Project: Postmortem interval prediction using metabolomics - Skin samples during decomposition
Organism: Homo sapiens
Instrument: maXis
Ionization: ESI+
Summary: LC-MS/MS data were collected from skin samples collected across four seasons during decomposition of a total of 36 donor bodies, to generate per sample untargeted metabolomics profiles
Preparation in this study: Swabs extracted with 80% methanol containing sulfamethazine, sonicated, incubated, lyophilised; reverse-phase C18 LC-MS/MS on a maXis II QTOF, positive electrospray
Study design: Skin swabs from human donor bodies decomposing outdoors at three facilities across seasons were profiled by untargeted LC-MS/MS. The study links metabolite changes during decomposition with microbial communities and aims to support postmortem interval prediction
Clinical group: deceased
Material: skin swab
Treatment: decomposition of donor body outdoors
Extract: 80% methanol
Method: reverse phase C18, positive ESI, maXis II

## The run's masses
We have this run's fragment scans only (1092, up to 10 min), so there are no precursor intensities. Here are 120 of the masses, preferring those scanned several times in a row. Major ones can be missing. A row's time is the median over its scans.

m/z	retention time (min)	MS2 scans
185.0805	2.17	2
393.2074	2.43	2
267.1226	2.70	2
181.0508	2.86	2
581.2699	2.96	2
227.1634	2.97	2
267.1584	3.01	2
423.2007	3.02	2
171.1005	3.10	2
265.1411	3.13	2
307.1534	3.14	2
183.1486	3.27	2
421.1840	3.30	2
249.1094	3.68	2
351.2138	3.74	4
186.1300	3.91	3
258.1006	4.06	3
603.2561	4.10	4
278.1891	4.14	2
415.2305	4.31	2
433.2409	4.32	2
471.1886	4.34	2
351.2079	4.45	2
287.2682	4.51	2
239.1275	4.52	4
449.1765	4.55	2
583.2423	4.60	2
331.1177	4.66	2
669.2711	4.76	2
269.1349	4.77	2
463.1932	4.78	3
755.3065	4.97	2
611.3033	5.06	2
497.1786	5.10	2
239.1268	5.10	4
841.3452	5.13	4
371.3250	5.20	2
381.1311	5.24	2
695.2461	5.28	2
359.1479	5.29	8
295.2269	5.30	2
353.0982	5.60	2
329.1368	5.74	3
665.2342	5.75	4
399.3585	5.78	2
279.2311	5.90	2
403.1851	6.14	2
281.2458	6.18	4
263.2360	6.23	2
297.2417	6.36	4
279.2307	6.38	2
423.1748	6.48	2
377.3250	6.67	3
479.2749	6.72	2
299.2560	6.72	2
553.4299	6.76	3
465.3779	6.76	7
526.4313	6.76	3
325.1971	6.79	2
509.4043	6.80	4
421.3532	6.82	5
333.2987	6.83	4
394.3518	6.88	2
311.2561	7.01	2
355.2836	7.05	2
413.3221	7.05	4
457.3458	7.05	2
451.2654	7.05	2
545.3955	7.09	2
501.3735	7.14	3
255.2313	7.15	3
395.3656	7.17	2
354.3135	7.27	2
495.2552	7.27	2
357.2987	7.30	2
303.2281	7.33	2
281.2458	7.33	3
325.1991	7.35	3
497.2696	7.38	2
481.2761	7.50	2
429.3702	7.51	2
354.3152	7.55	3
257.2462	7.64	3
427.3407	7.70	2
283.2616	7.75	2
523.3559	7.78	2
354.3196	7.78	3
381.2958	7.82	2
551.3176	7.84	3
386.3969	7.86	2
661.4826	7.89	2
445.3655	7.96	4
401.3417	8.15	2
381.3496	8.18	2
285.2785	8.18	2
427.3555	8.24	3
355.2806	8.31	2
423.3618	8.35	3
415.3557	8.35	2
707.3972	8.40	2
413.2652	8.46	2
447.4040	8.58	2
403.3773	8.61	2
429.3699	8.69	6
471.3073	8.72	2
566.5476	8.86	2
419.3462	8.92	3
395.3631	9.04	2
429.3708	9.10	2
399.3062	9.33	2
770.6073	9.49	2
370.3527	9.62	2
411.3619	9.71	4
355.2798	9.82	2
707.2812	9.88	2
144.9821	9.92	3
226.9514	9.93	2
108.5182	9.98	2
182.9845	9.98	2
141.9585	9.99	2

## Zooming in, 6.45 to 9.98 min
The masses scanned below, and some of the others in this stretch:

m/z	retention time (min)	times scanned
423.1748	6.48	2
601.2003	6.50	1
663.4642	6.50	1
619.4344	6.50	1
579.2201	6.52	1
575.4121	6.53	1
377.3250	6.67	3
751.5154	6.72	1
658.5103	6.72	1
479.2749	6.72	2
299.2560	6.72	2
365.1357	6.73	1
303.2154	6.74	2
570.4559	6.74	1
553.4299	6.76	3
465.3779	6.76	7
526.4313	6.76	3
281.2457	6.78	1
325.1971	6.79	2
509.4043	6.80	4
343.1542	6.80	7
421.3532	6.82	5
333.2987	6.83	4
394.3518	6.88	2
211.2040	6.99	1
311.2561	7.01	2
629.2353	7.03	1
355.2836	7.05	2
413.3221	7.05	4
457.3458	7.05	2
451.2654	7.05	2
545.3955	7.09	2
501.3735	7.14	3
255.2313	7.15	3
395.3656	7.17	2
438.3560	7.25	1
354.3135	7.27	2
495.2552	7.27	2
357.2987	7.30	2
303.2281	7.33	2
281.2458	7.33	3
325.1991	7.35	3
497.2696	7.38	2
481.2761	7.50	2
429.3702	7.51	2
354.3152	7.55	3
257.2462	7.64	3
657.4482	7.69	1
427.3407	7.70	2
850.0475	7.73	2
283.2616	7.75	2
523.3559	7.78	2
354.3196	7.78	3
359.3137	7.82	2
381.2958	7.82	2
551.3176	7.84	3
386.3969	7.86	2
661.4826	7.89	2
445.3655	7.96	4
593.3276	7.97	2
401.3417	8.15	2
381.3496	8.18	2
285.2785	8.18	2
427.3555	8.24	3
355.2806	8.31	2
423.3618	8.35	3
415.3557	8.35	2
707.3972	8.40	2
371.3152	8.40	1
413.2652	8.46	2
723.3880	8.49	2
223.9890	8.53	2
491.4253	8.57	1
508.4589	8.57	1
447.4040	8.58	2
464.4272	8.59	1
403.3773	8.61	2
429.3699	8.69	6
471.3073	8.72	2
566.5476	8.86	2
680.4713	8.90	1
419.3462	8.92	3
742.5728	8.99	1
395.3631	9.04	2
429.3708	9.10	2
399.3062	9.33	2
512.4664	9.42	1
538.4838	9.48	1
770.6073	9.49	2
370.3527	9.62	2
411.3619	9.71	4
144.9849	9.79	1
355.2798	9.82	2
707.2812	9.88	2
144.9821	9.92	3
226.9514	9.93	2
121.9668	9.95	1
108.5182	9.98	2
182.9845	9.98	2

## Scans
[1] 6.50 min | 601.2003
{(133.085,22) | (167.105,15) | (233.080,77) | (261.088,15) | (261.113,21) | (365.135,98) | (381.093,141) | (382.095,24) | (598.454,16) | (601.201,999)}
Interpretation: Best ion formula, uncertain: C32H34NaO10+. This ion alone may not settle the call. Estimated probability 0.74.

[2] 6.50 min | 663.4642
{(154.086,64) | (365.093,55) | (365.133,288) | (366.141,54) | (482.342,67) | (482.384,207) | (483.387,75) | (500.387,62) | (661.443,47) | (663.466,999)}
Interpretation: Best ion formula, uncertain: C33H68NaO11+. This ion alone may not settle the call.

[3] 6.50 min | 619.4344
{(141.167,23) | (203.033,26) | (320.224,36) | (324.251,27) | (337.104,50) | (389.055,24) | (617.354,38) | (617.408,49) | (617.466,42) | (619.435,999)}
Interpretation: Composition C31H64NaO10+; not identified further. This ion alone may not settle the call.

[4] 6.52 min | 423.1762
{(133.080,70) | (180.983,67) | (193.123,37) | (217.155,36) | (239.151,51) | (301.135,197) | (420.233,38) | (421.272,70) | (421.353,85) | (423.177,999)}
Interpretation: Composition C23H28NaO6+; not identified further. A better scan would help confirm this.

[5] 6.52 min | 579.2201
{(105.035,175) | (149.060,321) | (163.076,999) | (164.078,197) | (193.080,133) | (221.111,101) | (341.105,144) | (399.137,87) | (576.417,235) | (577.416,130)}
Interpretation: Ion C32H35O10+, likely [M+H]+ of C32H34O10; structure open. Estimated probability 0.72. Likely class: Benzene and substituted derivatives.

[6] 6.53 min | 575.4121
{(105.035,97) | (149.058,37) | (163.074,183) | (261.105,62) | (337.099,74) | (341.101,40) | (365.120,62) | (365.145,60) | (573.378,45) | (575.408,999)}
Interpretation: Composition C29H60NaO9+; not identified further. This ion alone may not settle the call.

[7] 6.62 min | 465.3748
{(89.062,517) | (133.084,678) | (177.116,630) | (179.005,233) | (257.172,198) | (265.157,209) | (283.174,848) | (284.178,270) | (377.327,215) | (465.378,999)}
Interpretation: Best ion formula, uncertain: C25H53O7+. A better scan would help confirm this. Much of the strong signal is not assigned to this ion.

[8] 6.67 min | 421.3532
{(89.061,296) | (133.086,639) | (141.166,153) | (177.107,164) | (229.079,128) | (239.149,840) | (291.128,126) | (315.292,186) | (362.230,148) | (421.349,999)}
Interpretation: Best ion formula, uncertain: C23H49O6+.

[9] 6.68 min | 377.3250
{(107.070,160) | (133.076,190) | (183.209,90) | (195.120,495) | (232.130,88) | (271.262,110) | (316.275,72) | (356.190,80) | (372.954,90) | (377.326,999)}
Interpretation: Fragments: 271.262 C17H35O2+, 183.209 C13H27+, 107.070 C4H11O3+. Ion C21H45O5+, likely [M+H]+ of C21H44O5; structure open.

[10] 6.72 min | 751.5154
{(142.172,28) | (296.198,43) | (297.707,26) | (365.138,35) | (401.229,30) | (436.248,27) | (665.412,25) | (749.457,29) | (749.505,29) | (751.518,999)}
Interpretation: Best ion formula, uncertain: C37H76NaO13+. This ion alone may not settle the call.

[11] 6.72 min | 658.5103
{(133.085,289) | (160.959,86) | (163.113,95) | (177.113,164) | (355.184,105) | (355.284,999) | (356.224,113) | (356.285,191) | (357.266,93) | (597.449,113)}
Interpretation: Fragments: 355.284 C21H39O4+, 177.113 C8H17O4+, 133.085 C6H13O3+. Best ion formula, uncertain: C33H72NO11+. Estimated probability 0.58.
Ranked candidates for C33H68O11 [M+NH4]+: 15% C13-Alcohol-10-ethoxylate, CCCCCCCCCCCCCOCCOCCOCCOCCOCCOCCOCCOCCOCCOCCO; 85% none of these

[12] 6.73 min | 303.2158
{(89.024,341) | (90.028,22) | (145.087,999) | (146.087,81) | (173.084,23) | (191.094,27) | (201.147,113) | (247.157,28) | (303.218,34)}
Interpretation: [M+H]+ of C16H30O5, probably dibutyl 2-butoxybutanedioate, CCCCOC(=O)CC(OCCCC)C(=O)OCCCC. Estimated probability 0.72.
Ranked candidates for C16H30O5 [M+H]+: 72% dibutyl 2-butoxybutanedioate, CCCCOC(=O)CC(OCCCC)C(=O)OCCCC; 3% bis(2-methylpropyl) 2-(2-methylpropoxy)butanedioate, CC(C)COC(=O)CC(OCC(C)C)C(=O)OCC(C)C; 25% none of these

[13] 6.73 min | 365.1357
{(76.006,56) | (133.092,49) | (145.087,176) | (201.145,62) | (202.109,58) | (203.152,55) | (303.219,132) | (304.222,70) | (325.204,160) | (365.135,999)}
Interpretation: Composition C20H22NaO5+; not identified further. This ion alone may not settle the call.

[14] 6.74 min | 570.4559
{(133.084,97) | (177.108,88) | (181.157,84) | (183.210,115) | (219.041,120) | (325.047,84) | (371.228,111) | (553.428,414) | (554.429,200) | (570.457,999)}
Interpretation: Composition C29H64NO9+; not identified further. A better scan would help confirm this.

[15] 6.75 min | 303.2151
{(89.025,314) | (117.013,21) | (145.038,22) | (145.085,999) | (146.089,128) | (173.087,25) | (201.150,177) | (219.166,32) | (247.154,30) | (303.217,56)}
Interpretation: Ion C16H31O5+, likely [M+H]+ of C16H30O5; structure open. Estimated probability 0.97.
Ranked candidates for C16H30O5 [M+H]+: 50% dibutyl 2-butoxybutanedioate, CCCCOC(=O)CC(OCCCC)C(=O)OCCCC; 15% bis(2-methylpropyl) 2-(2-methylpropoxy)butanedioate, CC(C)COC(=O)CC(OCC(C)C)C(=O)OCC(C)C; 35% none of these

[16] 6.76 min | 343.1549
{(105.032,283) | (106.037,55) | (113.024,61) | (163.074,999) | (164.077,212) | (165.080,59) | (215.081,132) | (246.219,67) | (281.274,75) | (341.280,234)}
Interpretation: [M+H]+ of C20H22O5; best candidate, uncertain: Di(propylene glycol) dibenzoate, CC(COCC(C)OC(=O)c1ccccc1)OC(=O)c1ccccc1. A better scan would help confirm this. Estimated probability 0.52.
Ranked candidates for C20H22O5 [M+H]+: 52% Di(propylene glycol) dibenzoate, CC(COCC(C)OC(=O)c1ccccc1)OC(=O)c1ccccc1; 7% 3-(3-benzoyloxypropoxy)propyl benzoate, O=C(OCCCOCCCOC(=O)c1ccccc1)c1ccccc1; 5% 2-(2-benzoyloxypropoxy)propyl benzoate, CC(COC(=O)c1ccccc1)OCC(C)OC(=O)c1ccccc1; 36% none of these

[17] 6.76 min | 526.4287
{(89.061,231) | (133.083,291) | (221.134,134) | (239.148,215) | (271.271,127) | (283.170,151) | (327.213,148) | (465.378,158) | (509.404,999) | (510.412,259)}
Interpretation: Ion C27H60NO8+, likely [M+NH4]+ of C27H56O8; structure open. A better scan would help confirm this. Estimated probability 0.84.
Ranked candidates for C27H56O8 [M+NH4]+: 18% CCCCCCCCCCCCCOCCOCCOCCOCCOCCOCCOCCO; 13% CC(C)CCCCCCCCCCOCCOCCOCCOCCOCCOCCOCCO; 69% none of these

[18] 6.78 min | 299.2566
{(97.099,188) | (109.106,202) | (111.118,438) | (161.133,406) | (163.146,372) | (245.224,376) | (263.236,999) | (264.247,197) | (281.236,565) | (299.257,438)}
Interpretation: Best ion formula, uncertain: C18H35O3+. Much of the strong signal is not assigned to this ion.

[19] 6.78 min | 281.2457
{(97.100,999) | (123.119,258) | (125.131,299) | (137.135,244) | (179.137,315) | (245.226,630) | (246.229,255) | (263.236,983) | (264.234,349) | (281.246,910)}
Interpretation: Assigned ions: 263.236 C18H31O+, 245.226 C18H29+, 97.100 C7H13+. Composition C18H33O2+; not identified further. Much of the strong signal is not assigned to this ion.

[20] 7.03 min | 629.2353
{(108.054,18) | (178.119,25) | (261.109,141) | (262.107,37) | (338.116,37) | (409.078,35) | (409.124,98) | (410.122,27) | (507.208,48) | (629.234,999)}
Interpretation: Composition C36H37O10+; not identified further. This ion alone may not settle the call. Estimated probability 0.92.

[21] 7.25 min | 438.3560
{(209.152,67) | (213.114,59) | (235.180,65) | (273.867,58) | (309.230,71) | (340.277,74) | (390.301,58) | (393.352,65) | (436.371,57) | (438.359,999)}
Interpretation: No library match. Tentative formulas, best first: C26H48NO4+, score 0.38.

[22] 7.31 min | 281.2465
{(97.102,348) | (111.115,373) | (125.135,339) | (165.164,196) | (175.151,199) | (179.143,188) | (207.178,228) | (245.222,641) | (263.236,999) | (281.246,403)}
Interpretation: Composition C18H33O2+; not identified further. Estimated probability 1.00.

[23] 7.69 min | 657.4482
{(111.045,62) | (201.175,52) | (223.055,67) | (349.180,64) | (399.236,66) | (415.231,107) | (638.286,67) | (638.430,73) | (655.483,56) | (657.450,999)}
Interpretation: Best ion formula, uncertain: C34H66NaO10+. This ion alone may not settle the call.

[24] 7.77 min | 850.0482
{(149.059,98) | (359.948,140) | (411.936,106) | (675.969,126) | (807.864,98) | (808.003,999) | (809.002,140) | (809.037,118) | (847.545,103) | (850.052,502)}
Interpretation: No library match. No confident formula. Mass differences fit C3H6 to 808.003.

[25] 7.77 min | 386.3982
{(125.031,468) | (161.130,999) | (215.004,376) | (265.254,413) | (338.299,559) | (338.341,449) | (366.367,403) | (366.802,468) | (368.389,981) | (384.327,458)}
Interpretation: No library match. No confident formula. Mass differences fit H2O to 368.389.

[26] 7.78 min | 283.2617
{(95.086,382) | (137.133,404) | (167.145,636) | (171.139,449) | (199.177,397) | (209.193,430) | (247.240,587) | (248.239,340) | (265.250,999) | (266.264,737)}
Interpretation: Best ion formula, uncertain: C18H35O2+. Much of the strong signal is not assigned to this ion.

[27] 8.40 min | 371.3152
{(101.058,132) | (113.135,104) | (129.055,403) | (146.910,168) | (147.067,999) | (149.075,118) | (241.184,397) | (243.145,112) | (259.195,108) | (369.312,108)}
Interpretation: Peaks explained: 147.067 C6H11O4+, 129.055 C6H9O3+. Composition C22H43O4+; not identified further. Estimated probability 0.96.

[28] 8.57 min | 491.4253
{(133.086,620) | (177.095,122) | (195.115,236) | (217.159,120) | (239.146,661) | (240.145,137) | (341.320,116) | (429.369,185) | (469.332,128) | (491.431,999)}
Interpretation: Composition C28H59O6+; not identified further. A better scan would help confirm this.

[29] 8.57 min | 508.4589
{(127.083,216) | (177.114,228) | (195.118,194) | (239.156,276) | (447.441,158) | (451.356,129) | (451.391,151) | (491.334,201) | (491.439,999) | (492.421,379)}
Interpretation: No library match. No confident formula.

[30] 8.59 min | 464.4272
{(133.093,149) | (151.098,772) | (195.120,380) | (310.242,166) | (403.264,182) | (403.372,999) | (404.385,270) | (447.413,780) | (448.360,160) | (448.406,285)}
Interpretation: Best ion formula, uncertain: C26H58NO5+. A better scan would help confirm this. Much of the strong signal is not assigned to this ion.

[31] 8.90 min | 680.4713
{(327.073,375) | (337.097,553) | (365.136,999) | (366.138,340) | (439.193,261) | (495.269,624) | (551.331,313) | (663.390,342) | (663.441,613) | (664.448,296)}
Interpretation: Best ion formula, uncertain: C42H67NO4P+. A better scan would help confirm this.

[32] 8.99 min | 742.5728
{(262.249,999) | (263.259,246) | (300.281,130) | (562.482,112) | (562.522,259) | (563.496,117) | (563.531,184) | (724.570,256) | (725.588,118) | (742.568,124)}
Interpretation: Best ion formula, uncertain: C42H80NO9+. Estimated probability 0.54.

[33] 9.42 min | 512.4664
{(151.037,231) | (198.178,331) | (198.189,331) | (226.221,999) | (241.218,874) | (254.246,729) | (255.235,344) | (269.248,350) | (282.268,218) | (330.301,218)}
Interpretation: Assigned ions: 330.301 C19H40NO3+, 269.248 C17H33O2+, 254.246 C16H32NO+, 241.218 C15H29O2+. Best ion formula, uncertain: C31H62NO4+. Much of the strong signal is not assigned to this ion.

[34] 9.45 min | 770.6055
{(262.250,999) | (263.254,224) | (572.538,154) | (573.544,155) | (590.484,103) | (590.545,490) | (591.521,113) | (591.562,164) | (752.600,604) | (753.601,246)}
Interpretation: Ion C44H84NO9+, likely [M+H]+ of C44H83NO9; structure open. Estimated probability 0.95.

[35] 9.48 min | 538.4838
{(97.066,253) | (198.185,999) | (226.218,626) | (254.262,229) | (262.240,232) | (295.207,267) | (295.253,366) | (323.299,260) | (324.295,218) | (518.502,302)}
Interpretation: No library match. Tentative formulas, best first: C33H64NO4+, score 0.47. Fragments with one fitting formula: 97.066 C6H9O+.

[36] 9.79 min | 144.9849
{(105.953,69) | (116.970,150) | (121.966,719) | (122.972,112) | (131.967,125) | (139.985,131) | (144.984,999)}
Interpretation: Reads as inorganic or metal-containing ion. A better scan would help confirm this. Estimated probability 0.71.

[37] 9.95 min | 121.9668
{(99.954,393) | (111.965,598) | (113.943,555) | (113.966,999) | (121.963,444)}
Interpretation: Reads as inorganic or metal-containing ion. A better scan would help confirm this. Estimated probability 0.77.

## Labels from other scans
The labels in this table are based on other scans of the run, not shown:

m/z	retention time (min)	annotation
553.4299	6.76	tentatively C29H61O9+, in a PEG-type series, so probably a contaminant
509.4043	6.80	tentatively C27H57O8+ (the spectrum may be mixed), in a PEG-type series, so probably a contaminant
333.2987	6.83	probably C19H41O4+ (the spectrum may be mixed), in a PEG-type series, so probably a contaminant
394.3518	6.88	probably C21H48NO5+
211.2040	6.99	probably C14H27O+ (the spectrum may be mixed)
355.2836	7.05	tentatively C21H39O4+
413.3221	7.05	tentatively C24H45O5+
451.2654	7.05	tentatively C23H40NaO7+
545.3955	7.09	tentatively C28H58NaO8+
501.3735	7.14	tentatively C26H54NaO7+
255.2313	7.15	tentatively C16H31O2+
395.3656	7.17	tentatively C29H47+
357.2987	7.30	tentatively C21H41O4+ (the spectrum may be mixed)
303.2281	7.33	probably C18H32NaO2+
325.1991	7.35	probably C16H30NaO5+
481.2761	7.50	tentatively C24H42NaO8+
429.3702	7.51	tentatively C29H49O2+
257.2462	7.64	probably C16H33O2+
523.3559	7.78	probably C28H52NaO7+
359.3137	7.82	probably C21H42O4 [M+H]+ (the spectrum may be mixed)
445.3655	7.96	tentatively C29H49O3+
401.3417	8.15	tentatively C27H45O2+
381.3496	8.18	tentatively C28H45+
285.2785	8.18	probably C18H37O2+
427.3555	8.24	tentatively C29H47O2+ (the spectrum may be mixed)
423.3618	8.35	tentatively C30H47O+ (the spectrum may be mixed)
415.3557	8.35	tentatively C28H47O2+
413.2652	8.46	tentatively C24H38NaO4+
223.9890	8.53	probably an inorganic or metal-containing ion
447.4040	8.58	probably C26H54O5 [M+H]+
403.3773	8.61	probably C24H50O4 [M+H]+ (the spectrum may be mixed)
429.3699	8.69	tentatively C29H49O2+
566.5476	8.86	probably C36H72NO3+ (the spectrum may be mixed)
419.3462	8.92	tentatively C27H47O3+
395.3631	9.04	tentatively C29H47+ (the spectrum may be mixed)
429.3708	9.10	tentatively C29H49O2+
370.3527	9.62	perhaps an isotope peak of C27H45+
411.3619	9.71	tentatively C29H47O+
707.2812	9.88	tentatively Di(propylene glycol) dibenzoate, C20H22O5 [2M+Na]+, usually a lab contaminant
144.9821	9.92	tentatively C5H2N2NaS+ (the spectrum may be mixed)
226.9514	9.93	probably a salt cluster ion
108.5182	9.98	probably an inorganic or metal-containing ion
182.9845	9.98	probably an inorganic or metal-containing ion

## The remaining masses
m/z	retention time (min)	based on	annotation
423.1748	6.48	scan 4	probably C23H28NaO6+
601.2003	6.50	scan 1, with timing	probably [M+Na]+ of the molecule that gives 579.2201 (C32H34O10)
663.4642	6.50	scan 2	tentatively C33H68NaO11+
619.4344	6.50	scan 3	probably C31H64NaO10+
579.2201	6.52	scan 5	probably C32H34O10 [M+H]+
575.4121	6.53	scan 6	probably C29H60NaO9+
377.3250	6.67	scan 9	probably C21H44O5 [M+H]+, in a PEG-type series, so probably a contaminant
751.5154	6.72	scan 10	tentatively C37H76NaO13+
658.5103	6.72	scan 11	tentatively C33H72NO11+, in a PEG-type series, so probably a contaminant
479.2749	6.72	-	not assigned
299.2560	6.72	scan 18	tentatively C18H35O3+ (the spectrum may be mixed)
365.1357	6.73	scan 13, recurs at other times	probably C20H22NaO5+ (perhaps background, or a peak's tail)
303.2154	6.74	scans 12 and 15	likely dibutyl 2-butoxybutanedioate, C16H30O5 [M+H]+, usually a lab contaminant
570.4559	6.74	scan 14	probably C29H64NO9+, in a PEG-type series, so probably a contaminant
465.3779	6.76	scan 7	tentatively C25H53O7+ (the spectrum may be mixed), in a PEG-type series, so probably a contaminant
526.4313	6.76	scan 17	probably C27H56O8 [M+NH4]+, in a PEG-type series, so probably a contaminant
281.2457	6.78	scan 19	probably C18H33O2+ (the spectrum may be mixed)
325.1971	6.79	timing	probably [M+Na]+ of the molecule that gives 303.2154 (likely dibutyl 2-butoxybutanedioate), usually a lab contaminant
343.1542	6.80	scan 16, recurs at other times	tentatively Di(propylene glycol) dibenzoate, C20H22O5 [M+H]+, usually a lab contaminant (perhaps background, or a peak's tail)
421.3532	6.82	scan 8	tentatively C23H49O6+, in a PEG-type series, so probably a contaminant
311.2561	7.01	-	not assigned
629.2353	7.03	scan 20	probably C36H37O10+
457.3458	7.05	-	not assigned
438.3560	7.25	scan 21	not assigned
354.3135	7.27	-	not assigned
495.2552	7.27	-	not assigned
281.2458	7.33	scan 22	C18H33O2+
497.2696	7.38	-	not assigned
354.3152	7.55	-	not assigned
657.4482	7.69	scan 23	tentatively C34H66NaO10+
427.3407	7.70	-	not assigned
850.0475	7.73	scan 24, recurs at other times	not assigned (perhaps background, or a peak's tail)
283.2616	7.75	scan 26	tentatively C18H35O2+ (the spectrum may be mixed)
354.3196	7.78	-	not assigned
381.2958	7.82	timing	probably [M+Na]+ of the molecule that gives 359.3137 (C21H42O4)
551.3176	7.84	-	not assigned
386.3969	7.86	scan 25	not assigned
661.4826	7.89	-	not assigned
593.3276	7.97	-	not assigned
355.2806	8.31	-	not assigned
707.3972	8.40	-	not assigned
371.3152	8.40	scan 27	C22H43O4+
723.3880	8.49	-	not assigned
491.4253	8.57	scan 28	probably C28H59O6+
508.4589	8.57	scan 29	not assigned
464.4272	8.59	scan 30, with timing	probably [M+NH4]+ of the molecule that gives 447.4040 (C26H54O5)
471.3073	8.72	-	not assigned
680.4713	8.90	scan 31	tentatively C42H67NO4P+
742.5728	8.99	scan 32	tentatively C42H80NO9+
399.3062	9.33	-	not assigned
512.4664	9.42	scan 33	tentatively C31H62NO4+ (the spectrum may be mixed)
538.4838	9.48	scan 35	not assigned
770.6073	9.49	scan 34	probably C44H83NO9 [M+H]+
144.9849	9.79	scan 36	probably an inorganic or metal-containing ion
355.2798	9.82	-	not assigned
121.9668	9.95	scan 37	probably an inorganic or metal-containing ion

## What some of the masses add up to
- At 6.52 min, 2 masses probably come from one molecule, C32H34O10: 579.2201 [M+H]+ and 601.2003 [M+Na]+.
- At 6.74 min, 2 masses probably come from one molecule, likely dibutyl 2-butoxybutanedioate (C16H30O5), usually a lab contaminant: 303.2154 [M+H]+ and 325.1971 [M+Na]+.
- At 7.82 min, 2 masses probably come from one molecule, C21H42O4: 359.3137 [M+H]+ and 381.2958 [M+Na]+.
- At 8.58 min, 2 masses probably come from one molecule, C26H54O5: 447.4040 [M+H]+ and 464.4272 [M+NH4]+.